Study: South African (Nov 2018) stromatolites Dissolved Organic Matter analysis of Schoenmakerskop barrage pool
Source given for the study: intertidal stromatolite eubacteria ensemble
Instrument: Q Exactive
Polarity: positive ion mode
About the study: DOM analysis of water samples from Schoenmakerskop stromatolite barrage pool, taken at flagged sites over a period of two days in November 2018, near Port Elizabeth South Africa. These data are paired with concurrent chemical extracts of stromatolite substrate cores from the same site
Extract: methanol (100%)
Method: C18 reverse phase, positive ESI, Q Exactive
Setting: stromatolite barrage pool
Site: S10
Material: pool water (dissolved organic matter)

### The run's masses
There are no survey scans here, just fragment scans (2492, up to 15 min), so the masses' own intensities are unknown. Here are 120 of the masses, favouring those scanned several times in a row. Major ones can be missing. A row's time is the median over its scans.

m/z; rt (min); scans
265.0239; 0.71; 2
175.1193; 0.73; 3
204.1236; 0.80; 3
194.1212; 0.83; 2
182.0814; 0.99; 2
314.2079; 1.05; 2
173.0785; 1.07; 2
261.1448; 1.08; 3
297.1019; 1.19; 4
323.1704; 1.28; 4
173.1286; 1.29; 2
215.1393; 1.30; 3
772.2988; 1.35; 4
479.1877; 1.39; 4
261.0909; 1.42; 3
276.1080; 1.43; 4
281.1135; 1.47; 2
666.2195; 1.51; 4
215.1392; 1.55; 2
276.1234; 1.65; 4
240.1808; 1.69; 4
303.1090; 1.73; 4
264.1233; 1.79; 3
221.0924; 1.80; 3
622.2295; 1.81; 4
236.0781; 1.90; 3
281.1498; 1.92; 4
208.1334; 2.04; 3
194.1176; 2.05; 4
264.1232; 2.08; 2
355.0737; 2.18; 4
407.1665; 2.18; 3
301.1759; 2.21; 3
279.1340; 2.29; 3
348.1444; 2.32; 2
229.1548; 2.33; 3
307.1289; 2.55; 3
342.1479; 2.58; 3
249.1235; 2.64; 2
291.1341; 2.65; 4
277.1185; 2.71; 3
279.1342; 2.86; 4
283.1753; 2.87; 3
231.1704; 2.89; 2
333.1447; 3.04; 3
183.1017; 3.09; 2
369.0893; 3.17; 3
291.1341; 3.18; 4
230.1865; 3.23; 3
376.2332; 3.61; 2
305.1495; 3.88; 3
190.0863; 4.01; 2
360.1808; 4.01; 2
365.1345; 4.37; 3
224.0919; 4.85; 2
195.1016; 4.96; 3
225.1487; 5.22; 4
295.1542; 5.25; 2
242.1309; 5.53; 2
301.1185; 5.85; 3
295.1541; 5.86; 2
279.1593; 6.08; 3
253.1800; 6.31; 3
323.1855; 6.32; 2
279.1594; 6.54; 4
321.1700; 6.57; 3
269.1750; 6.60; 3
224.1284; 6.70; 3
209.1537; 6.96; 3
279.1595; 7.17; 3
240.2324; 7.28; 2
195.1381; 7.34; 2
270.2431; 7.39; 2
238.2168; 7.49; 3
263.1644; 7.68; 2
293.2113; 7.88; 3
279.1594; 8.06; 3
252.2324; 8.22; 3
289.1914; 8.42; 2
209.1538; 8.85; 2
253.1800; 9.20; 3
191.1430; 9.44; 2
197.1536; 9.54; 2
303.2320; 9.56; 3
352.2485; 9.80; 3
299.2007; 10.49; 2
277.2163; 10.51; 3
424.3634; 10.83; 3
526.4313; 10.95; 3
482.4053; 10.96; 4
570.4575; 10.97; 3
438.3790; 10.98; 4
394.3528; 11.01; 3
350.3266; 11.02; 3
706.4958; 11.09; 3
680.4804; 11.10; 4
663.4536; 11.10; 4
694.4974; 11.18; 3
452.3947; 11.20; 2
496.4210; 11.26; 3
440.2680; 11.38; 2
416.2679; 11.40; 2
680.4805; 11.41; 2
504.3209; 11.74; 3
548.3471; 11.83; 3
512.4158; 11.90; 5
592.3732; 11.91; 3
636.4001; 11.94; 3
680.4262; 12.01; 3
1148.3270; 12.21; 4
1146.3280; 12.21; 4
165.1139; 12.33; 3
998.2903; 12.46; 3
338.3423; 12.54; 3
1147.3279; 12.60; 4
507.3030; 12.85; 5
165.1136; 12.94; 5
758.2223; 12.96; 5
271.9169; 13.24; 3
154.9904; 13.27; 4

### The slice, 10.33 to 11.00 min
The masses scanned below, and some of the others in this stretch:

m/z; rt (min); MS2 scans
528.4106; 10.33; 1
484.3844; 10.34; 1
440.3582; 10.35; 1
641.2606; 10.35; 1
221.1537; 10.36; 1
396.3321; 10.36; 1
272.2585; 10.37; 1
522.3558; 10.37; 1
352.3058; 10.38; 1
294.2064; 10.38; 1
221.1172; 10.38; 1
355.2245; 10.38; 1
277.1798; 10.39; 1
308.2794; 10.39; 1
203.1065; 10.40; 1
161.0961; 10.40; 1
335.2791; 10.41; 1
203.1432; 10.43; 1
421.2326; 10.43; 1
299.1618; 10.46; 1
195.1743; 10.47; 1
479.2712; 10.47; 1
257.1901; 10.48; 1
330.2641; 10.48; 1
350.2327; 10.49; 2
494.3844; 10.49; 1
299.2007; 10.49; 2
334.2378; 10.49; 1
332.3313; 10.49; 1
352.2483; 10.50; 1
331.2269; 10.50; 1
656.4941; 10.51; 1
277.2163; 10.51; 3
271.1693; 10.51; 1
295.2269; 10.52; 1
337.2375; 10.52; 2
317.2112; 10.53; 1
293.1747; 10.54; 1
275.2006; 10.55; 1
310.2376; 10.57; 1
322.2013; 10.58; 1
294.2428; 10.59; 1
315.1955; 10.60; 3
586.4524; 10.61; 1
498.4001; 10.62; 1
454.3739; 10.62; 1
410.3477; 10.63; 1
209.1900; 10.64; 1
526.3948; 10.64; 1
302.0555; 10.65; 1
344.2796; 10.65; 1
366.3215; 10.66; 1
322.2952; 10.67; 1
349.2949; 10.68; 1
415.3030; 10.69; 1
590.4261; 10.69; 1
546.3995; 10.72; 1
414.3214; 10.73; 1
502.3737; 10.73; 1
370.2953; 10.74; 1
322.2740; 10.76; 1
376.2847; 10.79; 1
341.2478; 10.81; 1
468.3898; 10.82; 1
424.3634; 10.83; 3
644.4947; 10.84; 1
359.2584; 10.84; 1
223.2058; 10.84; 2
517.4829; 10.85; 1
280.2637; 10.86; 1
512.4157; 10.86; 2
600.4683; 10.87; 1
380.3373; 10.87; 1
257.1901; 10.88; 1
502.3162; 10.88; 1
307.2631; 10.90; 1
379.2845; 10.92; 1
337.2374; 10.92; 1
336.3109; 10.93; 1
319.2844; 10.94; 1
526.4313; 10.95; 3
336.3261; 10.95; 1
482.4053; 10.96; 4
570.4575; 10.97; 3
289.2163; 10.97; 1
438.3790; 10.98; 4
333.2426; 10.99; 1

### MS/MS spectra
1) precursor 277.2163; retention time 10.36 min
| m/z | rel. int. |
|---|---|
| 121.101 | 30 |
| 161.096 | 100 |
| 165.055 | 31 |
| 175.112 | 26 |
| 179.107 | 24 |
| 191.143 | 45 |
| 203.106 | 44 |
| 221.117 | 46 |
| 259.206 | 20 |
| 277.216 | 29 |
The ion is C18H29O2+. Possibly formed in the source.
Fragment ions:
- 277.216 = C18H29O2+ (precursor)
- 259.206 = C18H27O+
- 191.143 = C13H19O+
- 179.107 = C11H15O2+
- 175.112 = C12H15O+
- 161.096 = C11H13O+

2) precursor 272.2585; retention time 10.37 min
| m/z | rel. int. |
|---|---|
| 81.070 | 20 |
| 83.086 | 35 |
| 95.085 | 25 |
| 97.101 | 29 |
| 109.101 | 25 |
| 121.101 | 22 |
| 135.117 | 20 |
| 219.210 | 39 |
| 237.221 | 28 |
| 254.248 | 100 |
The ion is C16H34NO2+.
Fragment ions:
- 254.248 = C16H32NO+
- 237.221 = C16H29O+
- 219.210 = C16H27+
- 135.117 = C10H15+
- 109.101 = C8H13+
- 97.101 = C7H13+
- 95.085 = C7H11+
- 83.086 = C6H11+
- 81.070 = C6H9+

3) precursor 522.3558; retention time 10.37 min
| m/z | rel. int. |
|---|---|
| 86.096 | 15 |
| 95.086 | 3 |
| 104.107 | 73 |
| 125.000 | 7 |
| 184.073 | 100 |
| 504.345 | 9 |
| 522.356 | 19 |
Fragments are those of a lysophosphatidylcholine. Mass fits LPC 18:1, C26H52NO7P, as [M+H]+.
Fragment ions:
- 522.356 = C26H53NO7P+ (precursor)
- 504.345 = C26H51NO6P+
- 184.073 = C5H15NO4P+
- 125.000 = C2H6O4P+
- 104.107 = C5H14NO+
- 86.096 = C5H12N+

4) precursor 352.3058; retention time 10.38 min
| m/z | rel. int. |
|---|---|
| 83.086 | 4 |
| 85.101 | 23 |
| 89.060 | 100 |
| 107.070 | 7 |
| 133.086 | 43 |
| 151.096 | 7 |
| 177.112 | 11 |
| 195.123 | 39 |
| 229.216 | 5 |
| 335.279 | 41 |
C18H42NO5+; most likely C18H38O5 as [M+NH4]+. No structure assigned. Class: Organooxygen compounds.
Chance of each structure for C18H38O5 [M+NH4]+:
- 2-[2-[2-(2-decoxyethoxy)ethoxy]ethoxy]ethanol, CCCCCCCCCCOCCOCCOCCOCCO, p=0.37
- 2-[2-[2-[2-(8-methylnonoxy)ethoxy]ethoxy]ethoxy]ethanol, CC(C)CCCCCCCOCCOCCOCCOCCO, p=0.05
- none of these, p=0.58
Fragment ions:
- 335.279 = C18H39O5+
- 195.123 = C8H19O5+
- 151.096 = C6H15O4+
- 107.070 = C4H11O3+
- 85.101 = C6H13+

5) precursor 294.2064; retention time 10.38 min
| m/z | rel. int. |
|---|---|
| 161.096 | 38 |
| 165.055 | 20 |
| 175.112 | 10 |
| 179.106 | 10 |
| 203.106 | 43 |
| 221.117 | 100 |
The ion is C17H28NO3+. Class: Benzene and substituted derivatives.
Fragment ions:
- 221.117 = C13H17O3+
- 179.106 = C11H15O2+
- 175.112 = C12H15O+
- 165.055 = C9H9O3+
- 161.096 = C11H13O+

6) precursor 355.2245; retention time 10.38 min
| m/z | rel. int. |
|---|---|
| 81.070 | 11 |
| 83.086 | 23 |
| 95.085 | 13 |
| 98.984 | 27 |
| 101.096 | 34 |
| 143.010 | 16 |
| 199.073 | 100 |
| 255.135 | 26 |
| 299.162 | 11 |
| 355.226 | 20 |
C16H36O6P+; most likely C16H35O6P as [M+H]+. No structure assigned. Class: Organic phosphoric acids and derivatives.
Chance of each structure for C16H35O6P [M+H]+:
- CCCCOCCOP(=O)(OCCCC)OCCOCCCC (in silico), p=0.22
- none of these, p=0.78
Fragment ions:
- 355.226 = C16H36O6P+ (precursor)
- 299.162 = C12H28O6P+
- 255.135 = C10H24O5P+
- 199.073 = C6H16O5P+
- 143.010 = C2H8O5P+
- 101.096 = C6H13O+
- 98.984 = H4O4P+
- 95.085 = C7H11+
- 83.086 = C6H11+
- 81.070 = C6H9+

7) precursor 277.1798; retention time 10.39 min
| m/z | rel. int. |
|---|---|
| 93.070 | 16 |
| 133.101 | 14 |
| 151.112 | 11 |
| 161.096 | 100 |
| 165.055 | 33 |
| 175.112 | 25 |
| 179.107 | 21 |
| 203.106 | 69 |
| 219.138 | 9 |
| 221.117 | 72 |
The ion is C17H25O3+.
Fragment ions:
- 221.117 = C13H17O3+
- 219.138 = C14H19O2+
- 203.106 = C13H15O2+
- 179.107 = C11H15O2+
- 175.112 = C12H15O+
- 165.055 = C9H9O3+
- 161.096 = C11H13O+
- 151.112 = C10H15O+
- 93.070 = C7H9+

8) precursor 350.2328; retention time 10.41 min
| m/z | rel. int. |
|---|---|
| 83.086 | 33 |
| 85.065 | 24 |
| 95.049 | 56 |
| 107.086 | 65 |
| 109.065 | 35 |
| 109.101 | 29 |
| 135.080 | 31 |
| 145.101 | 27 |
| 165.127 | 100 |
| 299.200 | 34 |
The ion is C20H32NO4+.
Fragment ions:
- 165.127 = C11H17O+
- 145.101 = C11H13+
- 135.080 = C9H11O+
- 109.101 = C8H13+
- 109.065 = C7H9O+
- 107.086 = C8H11+
- 95.049 = C6H7O+
- 85.065 = C5H9O+
- 83.086 = C6H11+

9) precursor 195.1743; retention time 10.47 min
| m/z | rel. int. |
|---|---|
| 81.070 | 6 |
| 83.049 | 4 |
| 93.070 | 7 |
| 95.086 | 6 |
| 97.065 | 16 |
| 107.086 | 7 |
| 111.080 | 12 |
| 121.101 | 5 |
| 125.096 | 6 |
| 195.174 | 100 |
C13H23O+; most likely C13H22O as [M+H]+. No structure assigned.
Chance of each structure for C13H22O [M+H]+:
- 3-octylcyclopent-2-en-1-one, CCCCCCCCC1=CC(=O)CC1, p=0.14
- 3-heptylcyclohex-2-en-1-one, CCCCCCCC1=CC(=O)CCC1, p=0.07
- 2-octylcyclopent-2-en-1-one, CCCCCCCCC1=CCCC1=O, p=0.05
- 4-heptylcyclohex-3-en-1-one, CCCCCCCC1=CCC(=O)CC1, p=0.03
- none of these, p=0.71
Fragment ions:
- 195.174 = C13H23O+ (precursor)
- 125.096 = C8H13O+
- 111.080 = C7H11O+
- 107.086 = C8H11+
- 97.065 = C6H9O+
- 95.086 = C7H11+
- 93.070 = C7H9+
- 83.049 = C5H7O+
- 81.070 = C6H9+

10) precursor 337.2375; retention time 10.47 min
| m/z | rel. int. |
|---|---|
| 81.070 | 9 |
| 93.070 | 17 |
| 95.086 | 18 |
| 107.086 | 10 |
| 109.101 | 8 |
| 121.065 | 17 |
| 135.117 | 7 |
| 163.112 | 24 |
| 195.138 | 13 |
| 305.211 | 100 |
The ion is C20H33O4+.
Fragment ions:
- 305.211 = C19H29O3+
- 195.138 = C12H19O2+
- 163.112 = C11H15O+
- 135.117 = C10H15+
- 121.065 = C8H9O+
- 109.101 = C8H13+
- 107.086 = C8H11+
- 95.086 = C7H11+
- 93.070 = C7H9+
- 81.070 = C6H9+

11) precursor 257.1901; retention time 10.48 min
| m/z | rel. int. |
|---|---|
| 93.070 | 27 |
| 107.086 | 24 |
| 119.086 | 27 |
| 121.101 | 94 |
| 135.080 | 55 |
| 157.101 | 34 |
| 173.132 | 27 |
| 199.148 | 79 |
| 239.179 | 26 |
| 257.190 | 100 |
The ion is C18H25O+. Class: Prenol lipids.
Fragment ions:
- 257.190 = C18H25O+ (precursor)
- 239.179 = C18H23+
- 199.148 = C15H19+
- 173.132 = C13H17+
- 157.101 = C12H13+
- 135.080 = C9H11O+
- 119.086 = C9H11+
- 107.086 = C8H11+
- 93.070 = C7H9+

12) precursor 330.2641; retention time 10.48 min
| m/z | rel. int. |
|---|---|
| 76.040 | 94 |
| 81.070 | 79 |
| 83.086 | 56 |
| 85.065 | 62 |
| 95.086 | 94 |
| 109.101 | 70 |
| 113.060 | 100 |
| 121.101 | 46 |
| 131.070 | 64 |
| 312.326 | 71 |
The ion is C18H36NO4+.
Fragment ions:
- 131.070 = C6H11O3+
- 113.060 = C6H9O2+
- 109.101 = C8H13+
- 95.086 = C7H11+
- 85.065 = C5H9O+
- 83.086 = C6H11+
- 81.070 = C6H9+
- 76.040 = C2H6NO2+

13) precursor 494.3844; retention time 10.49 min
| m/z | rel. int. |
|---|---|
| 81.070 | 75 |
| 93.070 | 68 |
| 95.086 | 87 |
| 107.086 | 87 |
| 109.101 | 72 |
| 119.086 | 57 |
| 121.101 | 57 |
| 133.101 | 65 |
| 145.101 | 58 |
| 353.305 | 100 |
The ion is C29H52NO5+.
Fragment ions:
- 353.305 = C22H41O3+
- 145.101 = C11H13+
- 119.086 = C9H11+
- 109.101 = C8H13+
- 107.086 = C8H11+
- 95.086 = C7H11+
- 93.070 = C7H9+
- 81.070 = C6H9+

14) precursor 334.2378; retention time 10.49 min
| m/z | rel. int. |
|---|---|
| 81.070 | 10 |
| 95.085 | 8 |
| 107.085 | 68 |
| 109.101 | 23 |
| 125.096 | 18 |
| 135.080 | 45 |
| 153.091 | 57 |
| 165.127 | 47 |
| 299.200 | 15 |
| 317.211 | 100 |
C20H32NO3+; most likely C20H28O3 as [M+NH4]+. No structure assigned.
Chance of each structure for C20H28O3 [M+NH4]+:
- 5,6-epoxyretinoate, CC(C=CC12OC1(C)CCCC2(C)C)=CC=CC(C)=CC(=O)O, p=0.19
- CC(C=CC=C(C)C1C=C2C(C)(C)CCCC2(C)O1)=CC(=O)O, p=0.05
- CC(C=CC1C(C)C(=O)CCC1(C)C)=CC=CC(C)=CC(=O)O, p=0.03
- none of these, p=0.73
Fragment ions:
- 317.211 = C20H29O3+
- 299.200 = C20H27O2+
- 165.127 = C11H17O+
- 153.091 = C9H13O2+
- 135.080 = C9H11O+
- 125.096 = C8H13O+
- 109.101 = C8H13+
- 107.085 = C8H11+
- 95.085 = C7H11+
- 81.070 = C6H9+

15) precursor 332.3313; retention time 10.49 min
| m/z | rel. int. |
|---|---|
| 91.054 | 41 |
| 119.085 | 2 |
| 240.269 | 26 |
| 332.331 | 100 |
The ion is C23H42N+. Class: Benzene and substituted derivatives.
Fragment ions:
- 332.331 = C23H42N+ (precursor)
- 240.269 = C16H34N+
- 119.085 = C9H11+
- 91.054 = C7H7+

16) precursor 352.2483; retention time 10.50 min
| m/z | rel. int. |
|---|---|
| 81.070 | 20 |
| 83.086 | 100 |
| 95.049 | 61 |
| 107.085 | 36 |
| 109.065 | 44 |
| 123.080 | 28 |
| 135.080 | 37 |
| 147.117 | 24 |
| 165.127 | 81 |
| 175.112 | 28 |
C20H34NO4+; most likely C20H30O4 as [M+NH4]+. No structure assigned.
Fragment ions:
- 175.112 = C12H15O+
- 165.127 = C11H17O+
- 147.117 = C11H15+
- 135.080 = C9H11O+
- 123.080 = C8H11O+
- 109.065 = C7H9O+
- 107.085 = C8H11+
- 95.049 = C6H7O+
- 83.086 = C6H11+
- 81.070 = C6H9+

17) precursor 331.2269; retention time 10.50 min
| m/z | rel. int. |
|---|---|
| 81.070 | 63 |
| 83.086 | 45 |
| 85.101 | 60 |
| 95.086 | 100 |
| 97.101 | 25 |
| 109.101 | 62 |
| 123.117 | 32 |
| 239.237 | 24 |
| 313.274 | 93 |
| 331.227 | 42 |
The ion is C21H31O3+.
Fragment ions:
- 331.227 = C21H31O3+ (precursor)
- 123.117 = C9H15+
- 109.101 = C8H13+
- 97.101 = C7H13+
- 95.086 = C7H11+
- 85.101 = C6H13+
- 83.086 = C6H11+
- 81.070 = C6H9+

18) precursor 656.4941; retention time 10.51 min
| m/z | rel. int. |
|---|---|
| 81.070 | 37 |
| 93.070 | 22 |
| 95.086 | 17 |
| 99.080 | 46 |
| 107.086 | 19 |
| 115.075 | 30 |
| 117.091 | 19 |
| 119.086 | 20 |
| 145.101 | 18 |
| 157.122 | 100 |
C33H70NO11+; most likely C33H66O11 as [M+NH4]+. No structure assigned.
Chance of each structure for C33H66O11 [M+NH4]+:
- C=CCOCC(C)OCC(C)OCC(C)OCC(C)OCC(C)OCC(C)OCC(C)OCC(C)OCC(C)OCC(C)O (in silico), p=0.07
- C=CCOC(C)COC(C)COC(C)COC(C)COC(C)COC(C)COC(C)COC(C)COC(C)COC(C)CO (in silico), p=0.04
- none of these, p=0.89
Fragment ions:
- 157.122 = C9H17O2+
- 145.101 = C11H13+
- 119.086 = C9H11+
- 117.091 = C6H13O2+
- 115.075 = C6H11O2+
- 107.086 = C8H11+
- 99.080 = C6H11O+
- 95.086 = C7H11+
- 93.070 = C7H9+
- 81.070 = C6H9+

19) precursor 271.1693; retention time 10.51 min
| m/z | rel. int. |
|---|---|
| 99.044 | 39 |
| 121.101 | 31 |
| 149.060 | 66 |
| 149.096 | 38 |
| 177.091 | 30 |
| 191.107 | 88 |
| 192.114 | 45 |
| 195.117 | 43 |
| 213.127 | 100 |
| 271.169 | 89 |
The ion is C18H23O2+.
Fragment ions:
- 271.169 = C18H23O2+ (precursor)
- 213.127 = C15H17O+
- 195.117 = C15H15+
- 192.114 = C12H16O2+•
- 191.107 = C12H15O2+
- 177.091 = C11H13O2+
- 149.096 = C10H13O+
- 149.060 = C9H9O2+
- 99.044 = C5H7O2+

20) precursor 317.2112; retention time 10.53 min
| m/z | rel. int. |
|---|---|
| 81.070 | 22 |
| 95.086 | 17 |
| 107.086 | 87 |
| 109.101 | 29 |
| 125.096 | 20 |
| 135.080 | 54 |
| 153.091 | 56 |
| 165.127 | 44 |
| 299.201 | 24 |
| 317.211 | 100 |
The ion is C20H29O3+.
Fragment ions:
- 317.211 = C20H29O3+ (precursor)
- 299.201 = C20H27O2+
- 165.127 = C11H17O+
- 153.091 = C9H13O2+
- 135.080 = C9H11O+
- 125.096 = C8H13O+
- 109.101 = C8H13+
- 107.086 = C8H11+
- 95.086 = C7H11+
- 81.070 = C6H9+

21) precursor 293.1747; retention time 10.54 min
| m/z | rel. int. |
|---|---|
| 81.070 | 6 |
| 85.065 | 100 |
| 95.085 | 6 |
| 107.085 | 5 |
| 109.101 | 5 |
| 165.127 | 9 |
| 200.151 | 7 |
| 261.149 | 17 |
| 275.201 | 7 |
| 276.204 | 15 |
The ion is C17H25O4+.
Fragment ions:
- 261.149 = C16H21O3+
- 165.127 = C11H17O+
- 109.101 = C8H13+
- 107.085 = C8H11+
- 95.085 = C7H11+
- 85.065 = C5H9O+
- 81.070 = C6H9+

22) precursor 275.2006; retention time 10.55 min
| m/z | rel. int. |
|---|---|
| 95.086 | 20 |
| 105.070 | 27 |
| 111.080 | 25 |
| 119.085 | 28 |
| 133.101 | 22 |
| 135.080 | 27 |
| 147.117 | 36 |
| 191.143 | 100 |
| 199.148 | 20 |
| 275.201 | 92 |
The ion is C18H27O2+.
Fragment ions:
- 275.201 = C18H27O2+ (precursor)
- 199.148 = C15H19+
- 191.143 = C13H19O+
- 147.117 = C11H15+
- 135.080 = C9H11O+
- 119.085 = C9H11+
- 111.080 = C7H11O+
- 105.070 = C8H9+
- 95.086 = C7H11+

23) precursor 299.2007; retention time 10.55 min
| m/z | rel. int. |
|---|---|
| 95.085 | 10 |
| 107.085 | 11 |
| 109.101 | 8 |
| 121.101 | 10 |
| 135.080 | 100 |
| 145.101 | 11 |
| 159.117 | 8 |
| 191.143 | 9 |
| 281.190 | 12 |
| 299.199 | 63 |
Appears at about the same time as scan 14, and the two masses fit one molecule, C20H28O3, as [M+NH4]+ there and [M+H-H2O]+ here. That would make the ion C20H27O2+.
Fragment ions:
- 299.199 = C20H27O2+ (precursor)
- 281.190 = C20H25O+
- 191.143 = C13H19O+
- 159.117 = C12H15+
- 145.101 = C11H13+
- 135.080 = C9H11O+
- 109.101 = C8H13+
- 107.085 = C8H11+
- 95.085 = C7H11+

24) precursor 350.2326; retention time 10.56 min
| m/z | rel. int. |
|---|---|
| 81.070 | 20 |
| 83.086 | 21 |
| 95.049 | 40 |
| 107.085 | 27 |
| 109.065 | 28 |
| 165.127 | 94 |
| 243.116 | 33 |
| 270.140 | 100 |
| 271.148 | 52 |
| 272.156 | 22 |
C20H32NO4+; most likely C20H28O4 as [M+NH4]+. No structure assigned.
Fragment ions:
- 165.127 = C11H17O+
- 109.065 = C7H9O+
- 107.085 = C8H11+
- 95.049 = C6H7O+
- 83.086 = C6H11+
- 81.070 = C6H9+

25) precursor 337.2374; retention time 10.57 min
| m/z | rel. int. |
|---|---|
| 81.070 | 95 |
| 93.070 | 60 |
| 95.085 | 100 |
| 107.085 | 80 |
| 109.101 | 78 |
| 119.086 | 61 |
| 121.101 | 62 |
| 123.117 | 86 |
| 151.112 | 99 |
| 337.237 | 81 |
The ion is C20H33O4+.
Fragment ions:
- 337.237 = C20H33O4+ (precursor)
- 151.112 = C10H15O+
- 123.117 = C9H15+
- 119.086 = C9H11+
- 109.101 = C8H13+
- 107.085 = C8H11+
- 95.085 = C7H11+
- 93.070 = C7H9+
- 81.070 = C6H9+

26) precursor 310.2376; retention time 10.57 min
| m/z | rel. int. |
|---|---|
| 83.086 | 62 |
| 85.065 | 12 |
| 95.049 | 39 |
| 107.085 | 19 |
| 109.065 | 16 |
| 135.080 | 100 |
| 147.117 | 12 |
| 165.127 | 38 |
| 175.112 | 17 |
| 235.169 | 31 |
The ion is C18H32NO3+.
Fragment ions:
- 235.169 = C15H23O2+
- 165.127 = C11H17O+
- 147.117 = C11H15+
- 135.080 = C9H11O+
- 109.065 = C7H9O+
- 107.085 = C8H11+
- 95.049 = C6H7O+
- 85.065 = C5H9O+
- 83.086 = C6H11+

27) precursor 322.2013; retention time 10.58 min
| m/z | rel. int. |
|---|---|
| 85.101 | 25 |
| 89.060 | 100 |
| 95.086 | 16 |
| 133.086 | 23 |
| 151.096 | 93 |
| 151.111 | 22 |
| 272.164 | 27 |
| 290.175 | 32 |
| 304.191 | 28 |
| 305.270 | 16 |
The ion is C18H28NO4+.
Fragment ions:
- 304.191 = C18H26NO3+
- 290.175 = C17H24NO3+
- 272.164 = C17H22NO2+
- 151.111 = C10H15O+
- 151.096 = C6H15O4+
- 95.086 = C7H11+
- 85.101 = C6H13+

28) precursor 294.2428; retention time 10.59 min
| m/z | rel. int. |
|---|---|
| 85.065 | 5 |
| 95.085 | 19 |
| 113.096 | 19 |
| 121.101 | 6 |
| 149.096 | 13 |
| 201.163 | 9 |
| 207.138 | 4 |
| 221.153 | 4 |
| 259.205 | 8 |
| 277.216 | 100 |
C18H32NO2+; most likely C18H28O2 as [M+NH4]+. No structure assigned.
Fragment ions:
- 277.216 = C18H29O2+
- 259.205 = C18H27O+
- 221.153 = C14H21O2+
- 207.138 = C13H19O2+
- 201.163 = C15H21+
- 149.096 = C10H13O+
- 113.096 = C7H13O+
- 95.085 = C7H11+
- 85.065 = C5H9O+

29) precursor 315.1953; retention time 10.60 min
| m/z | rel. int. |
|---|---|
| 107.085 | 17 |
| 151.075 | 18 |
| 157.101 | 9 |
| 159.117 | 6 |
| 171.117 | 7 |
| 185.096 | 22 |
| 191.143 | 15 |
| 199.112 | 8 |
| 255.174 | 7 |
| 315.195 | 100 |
The ion is C20H27O3+.
Fragment ions:
- 315.195 = C20H27O3+ (precursor)
- 255.174 = C18H23O+
- 199.112 = C14H15O+
- 191.143 = C13H19O+
- 185.096 = C13H13O+
- 171.117 = C13H15+
- 159.117 = C12H15+
- 157.101 = C12H13+
- 151.075 = C9H11O2+
- 107.085 = C8H11+

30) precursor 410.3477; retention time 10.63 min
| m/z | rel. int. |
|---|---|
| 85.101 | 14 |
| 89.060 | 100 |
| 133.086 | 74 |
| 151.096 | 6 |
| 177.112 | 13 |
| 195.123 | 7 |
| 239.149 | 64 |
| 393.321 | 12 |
[M+NH4]+ of C21H44O6; a weak lead is 2-[2-[2-[2-(2-undecoxyethoxy)ethoxy]ethoxy]ethoxy]ethanol, CCCCCCCCCCCOCCOCCOCCOCCOCCO or something close to it. Class: Organooxygen compounds.
Fragment ions:
- 393.321 = C21H45O6+
- 239.149 = C10H23O6+
- 195.123 = C8H19O5+
- 151.096 = C6H15O4+
- 85.101 = C6H13+

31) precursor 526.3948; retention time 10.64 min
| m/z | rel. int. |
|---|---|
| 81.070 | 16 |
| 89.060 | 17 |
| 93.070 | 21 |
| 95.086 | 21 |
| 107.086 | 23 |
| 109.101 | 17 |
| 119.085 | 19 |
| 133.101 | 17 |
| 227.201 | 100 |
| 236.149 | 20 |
The ion is C26H56NO9+. A better scan would help confirm this.
Fragment ions:
- 236.149 = C10H22NO5+
- 227.201 = C14H27O2+
- 119.085 = C9H11+
- 109.101 = C8H13+
- 107.086 = C8H11+
- 95.086 = C7H11+
- 93.070 = C7H9+
- 89.060 = C4H9O2+
- 81.070 = C6H9+

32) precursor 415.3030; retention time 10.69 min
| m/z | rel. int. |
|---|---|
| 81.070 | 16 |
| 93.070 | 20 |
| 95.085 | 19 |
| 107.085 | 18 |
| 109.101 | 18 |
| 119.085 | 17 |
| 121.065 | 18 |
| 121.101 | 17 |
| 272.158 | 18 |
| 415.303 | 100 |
Elutes with scan 30, and together they fit one molecule, C21H44O6, as [M+NH4]+ there and [M+Na]+ here. That would make the ion C21H44NaO6+.
Fragment ions:
- 415.303 = C21H44NaO6+ (precursor)
- 121.065 = C8H9O+
- 119.085 = C9H11+
- 109.101 = C8H13+
- 107.085 = C8H11+
- 95.085 = C7H11+
- 93.070 = C7H9+
- 81.070 = C6H9+

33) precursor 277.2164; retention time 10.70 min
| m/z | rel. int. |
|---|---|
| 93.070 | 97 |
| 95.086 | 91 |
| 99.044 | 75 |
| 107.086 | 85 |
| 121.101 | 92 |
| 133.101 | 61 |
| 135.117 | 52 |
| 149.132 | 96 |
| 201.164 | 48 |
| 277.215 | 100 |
Appears at about the same time as scan 28, and together they fit one molecule, C18H28O2, as [M+NH4]+ there and [M+H]+ here. So this ion is probably C18H29O2+.
Fragment ions:
- 277.215 = C18H29O2+ (precursor)
- 201.164 = C15H21+
- 149.132 = C11H17+
- 135.117 = C10H15+
- 107.086 = C8H11+
- 99.044 = C5H7O2+
- 95.086 = C7H11+
- 93.070 = C7H9+

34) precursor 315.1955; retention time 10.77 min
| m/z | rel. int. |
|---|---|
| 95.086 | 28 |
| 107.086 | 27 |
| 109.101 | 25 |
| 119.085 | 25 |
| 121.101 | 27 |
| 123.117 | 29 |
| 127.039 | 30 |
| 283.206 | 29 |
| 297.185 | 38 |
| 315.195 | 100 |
The ion is C20H27O3+.
Fragment ions:
- 315.195 = C20H27O3+ (precursor)
- 297.185 = C20H25O2+
- 127.039 = C6H7O3+
- 123.117 = C9H15+
- 119.085 = C9H11+
- 109.101 = C8H13+
- 107.086 = C8H11+
- 95.086 = C7H11+

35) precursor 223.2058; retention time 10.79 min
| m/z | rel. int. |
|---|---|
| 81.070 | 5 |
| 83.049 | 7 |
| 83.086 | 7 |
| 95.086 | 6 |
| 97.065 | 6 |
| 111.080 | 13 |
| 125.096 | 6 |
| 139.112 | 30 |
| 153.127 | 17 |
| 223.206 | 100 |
C15H27O+; most likely C15H26O as [M+H]+. No structure assigned.
Fragment ions:
- 223.206 = C15H27O+ (precursor)
- 153.127 = C10H17O+
- 139.112 = C9H15O+
- 125.096 = C8H13O+
- 111.080 = C7H11O+
- 97.065 = C6H9O+
- 95.086 = C7H11+
- 83.086 = C6H11+
- 83.049 = C5H7O+
- 81.070 = C6H9+

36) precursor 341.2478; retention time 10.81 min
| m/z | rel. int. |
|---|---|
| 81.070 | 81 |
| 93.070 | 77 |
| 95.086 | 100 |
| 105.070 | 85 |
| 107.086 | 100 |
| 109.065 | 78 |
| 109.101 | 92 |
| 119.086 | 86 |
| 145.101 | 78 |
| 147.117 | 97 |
C23H32O2, [M+H]+: Medrogestone or an isomer (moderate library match). CC(=O)C1(C)CCC2C3C=C(C)C4=CC(=O)CCC4(C)C3CCC21C The isomer CC(=O)C1(C)CCC2C3=CC(C)=C4CC(=O)CCC4(C)C3CCC21C fits about as well. (Steroids and steroid derivatives).
Fragment ions:
- 147.117 = C11H15+
- 145.101 = C11H13+
- 119.086 = C9H11+
- 109.101 = C8H13+
- 107.086 = C8H11+
- 105.070 = C8H9+
- 95.086 = C7H11+
- 93.070 = C7H9+
- 81.070 = C6H9+

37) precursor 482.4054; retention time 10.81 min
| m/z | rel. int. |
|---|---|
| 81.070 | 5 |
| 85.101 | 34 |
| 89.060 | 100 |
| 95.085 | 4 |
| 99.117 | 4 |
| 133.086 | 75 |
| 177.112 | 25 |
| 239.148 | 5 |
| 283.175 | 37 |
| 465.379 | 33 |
C25H56NO7+; most likely C25H52O7 as [M+NH4]+. No structure assigned. Class: Organooxygen compounds.
Fragment ions:
- 465.379 = C25H53O7+
- 283.175 = C12H27O7+
- 239.148 = C10H23O6+
- 99.117 = C7H15+
- 95.085 = C7H11+
- 85.101 = C6H13+
- 81.070 = C6H9+

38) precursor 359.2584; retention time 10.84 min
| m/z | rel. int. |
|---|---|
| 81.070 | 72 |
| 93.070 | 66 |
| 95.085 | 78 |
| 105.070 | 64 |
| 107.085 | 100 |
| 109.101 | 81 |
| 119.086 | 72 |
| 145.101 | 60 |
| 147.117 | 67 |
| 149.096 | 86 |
Level 3: related to the [M+H]+ ion of Norethandrolone, CCC1(O)CCC2C3CCC4=CC(=O)CCC4C3CCC21C, with +C3H4O (+56.0262 Da). Ion C23H35O3+, neutral C23H34O3. The scaffold is a hypothesis.
Fragment ions:
- 149.096 = C10H13O+
- 147.117 = C11H15+
- 145.101 = C11H13+
- 119.086 = C9H11+
- 109.101 = C8H13+
- 107.085 = C8H11+
- 105.070 = C8H9+
- 95.085 = C7H11+
- 93.070 = C7H9+
- 81.070 = C6H9+

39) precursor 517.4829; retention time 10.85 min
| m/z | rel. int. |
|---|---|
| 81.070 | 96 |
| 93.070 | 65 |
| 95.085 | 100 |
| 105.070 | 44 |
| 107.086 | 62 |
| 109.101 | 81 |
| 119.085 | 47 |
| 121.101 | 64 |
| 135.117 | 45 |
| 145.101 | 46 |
The ion is C31H65O5+. Class: Fatty Acyls. A better scan would help confirm this.
Fragment ions:
- 145.101 = C11H13+
- 135.117 = C10H15+
- 119.085 = C9H11+
- 109.101 = C8H13+
- 107.086 = C8H11+
- 105.070 = C8H9+
- 95.085 = C7H11+
- 93.070 = C7H9+
- 81.070 = C6H9+

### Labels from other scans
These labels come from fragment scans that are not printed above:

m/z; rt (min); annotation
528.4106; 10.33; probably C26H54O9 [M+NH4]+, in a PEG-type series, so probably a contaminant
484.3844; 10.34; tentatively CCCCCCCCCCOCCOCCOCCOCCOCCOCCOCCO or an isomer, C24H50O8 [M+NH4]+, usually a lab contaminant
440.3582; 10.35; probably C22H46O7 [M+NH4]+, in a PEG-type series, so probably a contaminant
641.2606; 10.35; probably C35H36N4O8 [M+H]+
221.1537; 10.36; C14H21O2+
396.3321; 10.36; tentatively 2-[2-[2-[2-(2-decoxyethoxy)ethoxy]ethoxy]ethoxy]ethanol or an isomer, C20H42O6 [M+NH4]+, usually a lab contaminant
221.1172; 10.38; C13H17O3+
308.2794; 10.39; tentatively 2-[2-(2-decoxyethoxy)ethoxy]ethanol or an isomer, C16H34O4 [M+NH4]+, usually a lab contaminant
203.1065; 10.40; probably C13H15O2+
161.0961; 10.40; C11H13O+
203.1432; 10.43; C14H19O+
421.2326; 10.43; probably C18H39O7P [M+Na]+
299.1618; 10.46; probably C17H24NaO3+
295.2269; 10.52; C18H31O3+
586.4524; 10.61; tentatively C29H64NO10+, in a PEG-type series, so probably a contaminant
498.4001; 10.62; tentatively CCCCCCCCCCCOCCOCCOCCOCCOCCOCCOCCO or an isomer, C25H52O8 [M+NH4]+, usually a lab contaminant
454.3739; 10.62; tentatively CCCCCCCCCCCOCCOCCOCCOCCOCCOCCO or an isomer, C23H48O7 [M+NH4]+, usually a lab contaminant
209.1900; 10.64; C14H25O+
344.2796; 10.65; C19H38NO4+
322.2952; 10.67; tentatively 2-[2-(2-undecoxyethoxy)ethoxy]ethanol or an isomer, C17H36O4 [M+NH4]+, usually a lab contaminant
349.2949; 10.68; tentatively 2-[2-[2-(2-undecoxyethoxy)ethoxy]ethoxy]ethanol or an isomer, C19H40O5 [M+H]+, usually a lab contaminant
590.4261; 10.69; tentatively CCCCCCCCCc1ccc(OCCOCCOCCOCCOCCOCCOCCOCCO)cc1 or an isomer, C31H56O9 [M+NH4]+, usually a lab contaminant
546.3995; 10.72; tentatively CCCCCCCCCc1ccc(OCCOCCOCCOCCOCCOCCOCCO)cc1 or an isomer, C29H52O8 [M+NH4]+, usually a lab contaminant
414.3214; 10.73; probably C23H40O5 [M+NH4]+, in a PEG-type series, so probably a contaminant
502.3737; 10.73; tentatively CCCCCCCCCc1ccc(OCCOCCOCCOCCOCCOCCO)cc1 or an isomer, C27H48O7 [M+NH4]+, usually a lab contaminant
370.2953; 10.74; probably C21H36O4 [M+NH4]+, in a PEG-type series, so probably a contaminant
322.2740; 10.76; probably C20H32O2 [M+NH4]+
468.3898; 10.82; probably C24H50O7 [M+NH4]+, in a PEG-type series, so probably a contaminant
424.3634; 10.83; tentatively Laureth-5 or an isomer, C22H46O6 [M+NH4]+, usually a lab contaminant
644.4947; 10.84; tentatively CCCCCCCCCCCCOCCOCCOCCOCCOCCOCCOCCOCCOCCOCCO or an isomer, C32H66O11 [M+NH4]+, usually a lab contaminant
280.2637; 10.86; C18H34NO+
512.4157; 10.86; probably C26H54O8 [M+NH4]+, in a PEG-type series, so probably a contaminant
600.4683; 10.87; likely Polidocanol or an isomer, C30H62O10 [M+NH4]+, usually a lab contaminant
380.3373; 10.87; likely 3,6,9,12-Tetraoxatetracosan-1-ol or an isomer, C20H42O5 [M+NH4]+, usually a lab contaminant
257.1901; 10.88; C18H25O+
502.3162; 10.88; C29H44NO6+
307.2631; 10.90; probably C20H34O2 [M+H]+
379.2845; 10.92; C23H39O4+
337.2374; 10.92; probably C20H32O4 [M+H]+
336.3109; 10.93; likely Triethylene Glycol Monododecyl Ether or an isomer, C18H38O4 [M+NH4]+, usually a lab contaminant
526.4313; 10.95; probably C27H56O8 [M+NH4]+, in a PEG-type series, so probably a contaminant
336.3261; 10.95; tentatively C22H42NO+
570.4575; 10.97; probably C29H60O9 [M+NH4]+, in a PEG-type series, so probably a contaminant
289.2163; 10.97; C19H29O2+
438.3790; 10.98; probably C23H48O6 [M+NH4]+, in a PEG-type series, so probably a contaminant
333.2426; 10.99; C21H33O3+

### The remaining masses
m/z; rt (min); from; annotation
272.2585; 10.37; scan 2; C16H34NO2+
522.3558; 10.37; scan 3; LPC 18:1, C26H52NO7P [M+H]+
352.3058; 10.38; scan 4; probably C18H38O5 [M+NH4]+, in a PEG-type series, so probably a contaminant
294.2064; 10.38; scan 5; C17H28NO3+
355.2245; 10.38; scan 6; probably C16H35O6P [M+H]+
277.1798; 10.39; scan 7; C17H25O3+
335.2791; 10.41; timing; probably [M+H]+ of the molecule that gives 352.3058 (C18H38O5), in a PEG-type series, so probably a contaminant
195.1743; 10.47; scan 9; probably C13H22O [M+H]+
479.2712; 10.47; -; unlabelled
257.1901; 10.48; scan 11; C18H25O+
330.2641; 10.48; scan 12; C18H36NO4+
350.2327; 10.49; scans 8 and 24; probably C20H28O4 [M+NH4]+
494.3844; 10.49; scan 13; C29H52NO5+
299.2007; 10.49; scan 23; C20H27O2+
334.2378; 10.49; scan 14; probably C20H28O3 [M+NH4]+
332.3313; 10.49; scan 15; C23H42N+
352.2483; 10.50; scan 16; probably C20H30O4 [M+NH4]+
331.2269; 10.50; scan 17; C21H31O3+
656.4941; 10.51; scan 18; probably C33H66O11 [M+NH4]+
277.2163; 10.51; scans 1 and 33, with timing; probably [M+H]+ of the molecule that gives 294.2428 (C18H28O2)
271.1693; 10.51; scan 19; C18H23O2+
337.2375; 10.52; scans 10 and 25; C20H33O4+
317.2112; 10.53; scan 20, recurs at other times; C20H29O3+ (perhaps background, or a peak's tail)
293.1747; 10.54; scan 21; C17H25O4+
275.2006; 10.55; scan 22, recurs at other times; C18H27O2+ (perhaps background, or a peak's tail)
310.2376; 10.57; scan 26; C18H32NO3+
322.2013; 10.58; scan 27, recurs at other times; C18H28NO4+ (perhaps background, or a peak's tail)
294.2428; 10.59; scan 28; probably C18H28O2 [M+NH4]+
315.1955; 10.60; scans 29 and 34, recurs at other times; C20H27O3+ (perhaps background, or a peak's tail)
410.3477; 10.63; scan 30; tentatively 2-[2-[2-[2-(2-undecoxyethoxy)ethoxy]ethoxy]ethoxy]ethanol or an isomer, C21H44O6 [M+NH4]+, usually a lab contaminant
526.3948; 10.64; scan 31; probably C26H56NO9+
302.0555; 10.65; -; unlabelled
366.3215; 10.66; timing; probably [M+NH4]+ of the molecule that gives 349.2949 (C19H40O5), usually a lab contaminant
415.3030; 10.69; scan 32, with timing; probably [M+Na]+ of the molecule that gives 410.3477 (C21H44O6), usually a lab contaminant
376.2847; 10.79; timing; probably [M+NH4]+ of the molecule that gives 359.2584 (C23H34O3)
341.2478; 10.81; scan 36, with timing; tentatively Medrogestone or an isomer, C23H32O2 [M+H]+, though it may just be [M+H-H2O]+ of the molecule that gives 359.2584 (C23H34O3)
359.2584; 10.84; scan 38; probably C23H34O3 [M+H]+
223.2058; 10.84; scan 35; probably C15H26O [M+H]+
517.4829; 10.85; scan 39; probably C31H65O5+
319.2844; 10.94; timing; probably [M+H]+ of the molecule that gives 336.3109 (likely Triethylene Glycol Monododecyl Ether or an isomer), usually a lab contaminant
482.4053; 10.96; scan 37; probably C25H52O7 [M+NH4]+, in a PEG-type series, so probably a contaminant

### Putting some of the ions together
- At 10.38 min, 2 masses probably come from one molecule, C18H38O5, in a PEG-type series, so probably a contaminant: 352.3058 [M+NH4]+ and 335.2791 [M+H]+.
- At 10.59 min, 2 masses probably come from one molecule, C18H28O2: 294.2428 [M+NH4]+ and 277.2163 [M+H]+.
- At 10.63 min, 2 masses probably come from one molecule, tentatively 2-[2-[2-[2-(2-undecoxyethoxy)ethoxy]ethoxy]ethoxy]ethanol or an isomer (C21H44O6), usually a lab contaminant: 410.3477 [M+NH4]+ and 415.3030 [M+Na]+.
- At 10.68 min, 2 masses probably come from one molecule, tentatively 2-[2-[2-(2-undecoxyethoxy)ethoxy]ethoxy]ethanol or an isomer (C19H40O5), usually a lab contaminant: 349.2949 [M+H]+ and 366.3215 [M+NH4]+.
- At 10.84 min, 2 masses probably come from one molecule, C23H34O3: 359.2584 [M+H]+ and 376.2847 [M+NH4]+.
- At 10.93 min, 2 masses probably come from one molecule, likely Triethylene Glycol Monododecyl Ether or an isomer (C18H38O4), usually a lab contaminant: 336.3109 [M+NH4]+ and 319.2844 [M+H]+.